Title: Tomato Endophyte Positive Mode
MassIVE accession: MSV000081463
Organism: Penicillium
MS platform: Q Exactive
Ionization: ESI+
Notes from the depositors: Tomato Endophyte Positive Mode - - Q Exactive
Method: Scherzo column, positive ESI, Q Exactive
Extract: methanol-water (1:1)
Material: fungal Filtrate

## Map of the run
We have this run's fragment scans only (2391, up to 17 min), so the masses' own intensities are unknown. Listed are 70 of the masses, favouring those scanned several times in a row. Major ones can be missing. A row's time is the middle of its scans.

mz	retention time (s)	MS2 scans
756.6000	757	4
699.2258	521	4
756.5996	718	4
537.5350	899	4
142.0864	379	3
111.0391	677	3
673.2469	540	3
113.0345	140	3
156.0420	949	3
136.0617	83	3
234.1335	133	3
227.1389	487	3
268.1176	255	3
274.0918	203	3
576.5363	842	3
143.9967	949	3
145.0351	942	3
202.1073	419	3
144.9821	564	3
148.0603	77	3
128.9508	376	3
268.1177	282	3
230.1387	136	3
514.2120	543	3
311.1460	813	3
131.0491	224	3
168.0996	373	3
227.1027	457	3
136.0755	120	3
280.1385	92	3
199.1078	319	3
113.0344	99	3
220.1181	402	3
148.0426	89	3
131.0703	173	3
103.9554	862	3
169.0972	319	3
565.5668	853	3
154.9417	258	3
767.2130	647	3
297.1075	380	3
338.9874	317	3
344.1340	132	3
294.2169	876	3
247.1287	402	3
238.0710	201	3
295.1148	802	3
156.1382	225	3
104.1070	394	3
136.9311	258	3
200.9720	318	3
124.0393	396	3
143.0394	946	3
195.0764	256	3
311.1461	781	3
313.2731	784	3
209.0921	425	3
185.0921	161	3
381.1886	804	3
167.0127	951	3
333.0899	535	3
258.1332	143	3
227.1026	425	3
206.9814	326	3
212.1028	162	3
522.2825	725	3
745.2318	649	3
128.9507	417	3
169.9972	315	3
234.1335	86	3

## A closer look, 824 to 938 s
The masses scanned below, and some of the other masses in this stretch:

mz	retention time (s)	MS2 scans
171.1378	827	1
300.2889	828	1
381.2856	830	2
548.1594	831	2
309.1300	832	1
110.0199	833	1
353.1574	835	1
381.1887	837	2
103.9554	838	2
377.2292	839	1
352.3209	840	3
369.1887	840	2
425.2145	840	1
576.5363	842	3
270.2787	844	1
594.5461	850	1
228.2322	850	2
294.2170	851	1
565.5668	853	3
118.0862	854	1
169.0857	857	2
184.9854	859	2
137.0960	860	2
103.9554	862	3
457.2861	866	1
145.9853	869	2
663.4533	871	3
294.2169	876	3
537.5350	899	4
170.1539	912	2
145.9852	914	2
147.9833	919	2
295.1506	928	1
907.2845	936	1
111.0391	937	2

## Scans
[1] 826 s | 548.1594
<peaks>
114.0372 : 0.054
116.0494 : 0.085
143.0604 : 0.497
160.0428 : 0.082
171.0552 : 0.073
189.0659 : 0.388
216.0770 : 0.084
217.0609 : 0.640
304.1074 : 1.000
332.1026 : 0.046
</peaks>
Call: Ion C27H26N5O6S+, likely [M+H]+ of C27H25N5O6S; structure open. Confidence 0.99. Class: Peptidomimetics.
Assigned peaks: 189.0659 C10H9N2O2+; 160.0428 C6H10NO2S+; 143.0604 C9H7N2+; 116.0494 C8H6N+; 114.0372 C5H8NS+
Ranked candidates for C27H25N5O6S [M+H]+: CC1(C)SC2C(NC(=O)C(NC(=O)c3cnc(-c4ccccc4)[nH]c3=O)c3ccccc3)C(=O)N2C1C(=O)O (in silico), p=0.12; none of these, p=0.88

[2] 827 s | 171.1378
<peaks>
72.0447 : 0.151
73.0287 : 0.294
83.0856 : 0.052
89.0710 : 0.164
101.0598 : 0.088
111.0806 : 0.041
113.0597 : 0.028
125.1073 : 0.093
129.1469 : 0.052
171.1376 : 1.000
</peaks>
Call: A weak lead: FA 10:1, C10H18O2, [M+H]+. Confidence 0.54.
Assigned peaks: 171.1376 C10H19O2+ precursor; 113.0597 C6H9O2+ (C4H10 lost); 111.0806 C7H11O+ (C3H8O lost); 101.0598 C5H9O2+ (C5H10 lost); 83.0856 C6H11+ (C4H8O2 lost); 73.0287 C3H5O2+ (C7H14 lost)

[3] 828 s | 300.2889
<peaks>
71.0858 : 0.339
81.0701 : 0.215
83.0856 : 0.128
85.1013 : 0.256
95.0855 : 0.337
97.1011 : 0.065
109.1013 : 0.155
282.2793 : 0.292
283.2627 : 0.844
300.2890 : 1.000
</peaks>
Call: Likely Palmitoylethanolamide, CCCCCCCCCCCCCCCC(=O)NCCO or a close isomer (C18H37NO2, [M+H]+). Confidence 0.75. Class: Organonitrogen compounds.
Assigned peaks: 300.2890 C18H38NO2+ precursor; 283.2627 C18H35O2+ (NH3 lost); 282.2793 C18H36NO+ (H2O lost); 109.1013 C8H13+; 97.1011 C7H13+; 95.0855 C7H11+; 85.1013 C6H13+; 83.0856 C6H11+; 81.0701 C6H9+; 71.0858 C5H11+

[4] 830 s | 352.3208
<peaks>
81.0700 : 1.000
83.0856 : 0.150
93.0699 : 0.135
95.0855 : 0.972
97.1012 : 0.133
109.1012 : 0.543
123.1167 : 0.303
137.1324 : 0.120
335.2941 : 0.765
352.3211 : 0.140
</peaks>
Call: A weak lead: FA 22:3, C22H38O2, [M+NH4]+. Confidence 0.55.
Assigned peaks: 352.3211 C22H42NO2+ precursor; 335.2941 C22H39O2+ (NH3 lost); 137.1324 C10H17+; 123.1167 C9H15+; 109.1012 C8H13+; 97.1012 C7H13+; 95.0855 C7H11+; 93.0699 C7H9+; 83.0856 C6H11+; 81.0700 C6H9+

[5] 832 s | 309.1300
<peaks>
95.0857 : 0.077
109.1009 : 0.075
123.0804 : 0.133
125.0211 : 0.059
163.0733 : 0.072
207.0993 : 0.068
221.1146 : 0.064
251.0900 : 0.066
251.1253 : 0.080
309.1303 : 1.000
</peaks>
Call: Best ion formula, uncertain: C14H22NaO6+. A better scan would help confirm this. Confidence 0.61.
Assigned peaks: 309.1303 C14H22NaO6+ precursor; 251.1253 C12H20NaO4+ (C2H2O2 lost); 251.0900 C11H16NaO5+ (C3H6O lost); 221.1146 C11H18NaO3+ (C3H4O3 lost); 207.0993 C10H16NaO3+; 163.0733 C8H12NaO2+; 125.0211 C4H6NaO3+; 123.0804 C8H11O+; 109.1009 C8H13+; 95.0857 C7H11+

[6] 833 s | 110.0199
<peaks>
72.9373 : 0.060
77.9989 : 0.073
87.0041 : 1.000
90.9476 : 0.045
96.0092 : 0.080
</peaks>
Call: Likely inorganic or metal-containing ion. Confidence 0.92.

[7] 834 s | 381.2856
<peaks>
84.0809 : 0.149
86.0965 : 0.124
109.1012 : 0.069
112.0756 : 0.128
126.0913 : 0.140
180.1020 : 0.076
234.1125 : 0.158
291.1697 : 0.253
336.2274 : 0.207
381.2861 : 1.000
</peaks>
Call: Best ion formula, uncertain: C20H37N4O3+. A better scan would help confirm this. Confidence 0.71.
Assigned peaks: 381.2861 C20H37N4O3+ precursor; 336.2274 C18H30N3O3+ (C2H7N lost); 180.1020 C10H14NO2+; 126.0913 C7H12NO+; 112.0756 C6H10NO+; 109.1012 C8H13+; 86.0965 C5H12N+; 84.0809 C5H10N+
Ranked candidates for C20H36N4O3 [M+H]+: CCCCN1C(=O)C(CC(=O)NCCCN(C)C)CC(C(=O)N(C)C)=C1C, p=0.25; none of these, p=0.75

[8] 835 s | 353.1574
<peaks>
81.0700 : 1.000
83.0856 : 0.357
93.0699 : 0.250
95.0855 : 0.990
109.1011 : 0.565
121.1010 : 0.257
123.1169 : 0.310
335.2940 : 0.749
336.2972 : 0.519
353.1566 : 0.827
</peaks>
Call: By mass alone: 123.1169 C9H15+, 121.1010 C9H13+, 109.1011 C8H13+, 95.0855 C7H11+, 93.0699 C7H9+, 83.0856 C6H11+, 81.0700 C6H9+. No confident formula. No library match.

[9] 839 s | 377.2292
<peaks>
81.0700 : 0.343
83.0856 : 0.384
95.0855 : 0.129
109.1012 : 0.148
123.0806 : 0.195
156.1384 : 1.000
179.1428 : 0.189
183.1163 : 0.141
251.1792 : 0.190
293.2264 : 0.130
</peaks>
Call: Best ion formula, uncertain: C20H34NaO5+. Another ion of the same compound would help confirm this. Confidence 0.81.
Assigned peaks: 251.1792 C19H23+; 183.1163 C14H15+; 179.1428 C12H19O+; 123.0806 C8H11O+; 109.1012 C8H13+; 95.0855 C7H11+; 83.0856 C6H11+; 81.0700 C6H9+

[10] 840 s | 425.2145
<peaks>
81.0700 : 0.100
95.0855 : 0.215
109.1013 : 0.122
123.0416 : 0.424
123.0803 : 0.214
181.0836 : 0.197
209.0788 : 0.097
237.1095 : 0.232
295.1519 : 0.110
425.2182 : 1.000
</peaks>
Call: By mass alone: 123.0803 C8H11O+, 109.1013 C8H13+, 95.0855 C7H11+, 81.0700 C6H9+. Candidate ion formulas, none certain: C20H34NaO8+, score 0.29. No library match.

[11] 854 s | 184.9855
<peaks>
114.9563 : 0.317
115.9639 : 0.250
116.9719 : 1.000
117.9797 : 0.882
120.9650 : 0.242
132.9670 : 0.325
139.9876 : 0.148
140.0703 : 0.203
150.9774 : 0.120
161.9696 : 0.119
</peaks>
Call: Likely inorganic or metal-containing ion. Confidence 0.80.

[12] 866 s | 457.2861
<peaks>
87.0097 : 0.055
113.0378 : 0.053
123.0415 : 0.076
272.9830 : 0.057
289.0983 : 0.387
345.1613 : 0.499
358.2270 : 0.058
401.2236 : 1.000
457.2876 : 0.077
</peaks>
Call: Ion C28H42O3P+, likely [M+H]+ of C28H41O3P; structure open. Confidence 0.70.
Assigned peaks: 457.2876 C28H42O3P+ precursor; 401.2236 C24H34O3P+ (C4H8 lost); 345.1613 C20H26O3P+; 289.0983 C16H18O3P+; 113.0378 C9H5+
Ranked candidates for C28H41O3P [M+H]+: CC(C)(C)c1cc(C(C)(C)C)c2op(O)oc3c(C(C)(C)C)cc(C(C)(C)C)cc3c2c1, p=0.27; none of these, p=0.73

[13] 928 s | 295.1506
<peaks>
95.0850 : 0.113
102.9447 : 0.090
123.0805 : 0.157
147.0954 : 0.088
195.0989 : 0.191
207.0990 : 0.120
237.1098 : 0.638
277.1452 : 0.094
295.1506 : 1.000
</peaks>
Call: Candidate ion formulas, none certain: C12H27N2O2S2+, score 0.75. Top candidate: [M+H]+ of C12H26N2O2S2. If C12H27N2O2S2+: fragments: 237.1098 C9H21N2OS2+, 207.0990 C8H19N2S2+, 195.0989 C7H19N2S2+, 147.0954 C6H15N2S+, 123.0805 C8H11O+, 95.0850 C7H11+. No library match.

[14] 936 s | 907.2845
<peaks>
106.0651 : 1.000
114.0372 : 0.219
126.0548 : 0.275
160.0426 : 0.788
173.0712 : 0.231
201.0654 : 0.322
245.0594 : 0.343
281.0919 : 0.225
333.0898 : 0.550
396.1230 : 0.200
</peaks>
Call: By mass alone: 126.0548 C6H8NO2+, 106.0651 C7H8N+. No confident formula. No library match.

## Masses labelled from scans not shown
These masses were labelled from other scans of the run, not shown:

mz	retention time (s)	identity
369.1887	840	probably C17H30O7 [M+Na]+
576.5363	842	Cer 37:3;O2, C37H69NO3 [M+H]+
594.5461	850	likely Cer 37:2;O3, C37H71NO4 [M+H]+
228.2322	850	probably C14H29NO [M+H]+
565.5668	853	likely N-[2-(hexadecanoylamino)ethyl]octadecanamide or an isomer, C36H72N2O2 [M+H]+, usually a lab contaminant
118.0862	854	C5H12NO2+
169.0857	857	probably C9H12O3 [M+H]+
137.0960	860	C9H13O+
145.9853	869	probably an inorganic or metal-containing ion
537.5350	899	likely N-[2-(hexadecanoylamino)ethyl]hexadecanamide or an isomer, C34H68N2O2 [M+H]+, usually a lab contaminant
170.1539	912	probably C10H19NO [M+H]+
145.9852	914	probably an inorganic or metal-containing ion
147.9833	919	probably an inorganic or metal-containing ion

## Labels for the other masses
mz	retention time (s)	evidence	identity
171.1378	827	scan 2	tentatively FA 10:1, C10H18O2 [M+H]+
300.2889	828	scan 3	likely Palmitoylethanolamide or an isomer, C18H37NO2 [M+H]+
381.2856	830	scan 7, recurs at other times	tentatively C20H37N4O3+ (perhaps background, or a peak's tail)
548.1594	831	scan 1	probably C27H25N5O6S [M+H]+
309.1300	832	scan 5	tentatively C14H22NaO6+
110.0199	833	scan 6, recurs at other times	probably an inorganic or metal-containing ion (perhaps background, or a peak's tail)
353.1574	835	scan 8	unknown
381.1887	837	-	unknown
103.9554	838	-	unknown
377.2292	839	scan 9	tentatively C20H34NaO5+
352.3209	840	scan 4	tentatively FA 22:3, C22H38O2 [M+NH4]+
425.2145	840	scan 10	unknown
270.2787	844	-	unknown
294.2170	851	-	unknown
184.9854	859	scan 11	probably an inorganic or metal-containing ion
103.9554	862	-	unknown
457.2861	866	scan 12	probably C28H41O3P [M+H]+
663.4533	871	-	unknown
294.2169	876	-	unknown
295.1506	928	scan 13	unknown
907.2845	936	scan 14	unknown
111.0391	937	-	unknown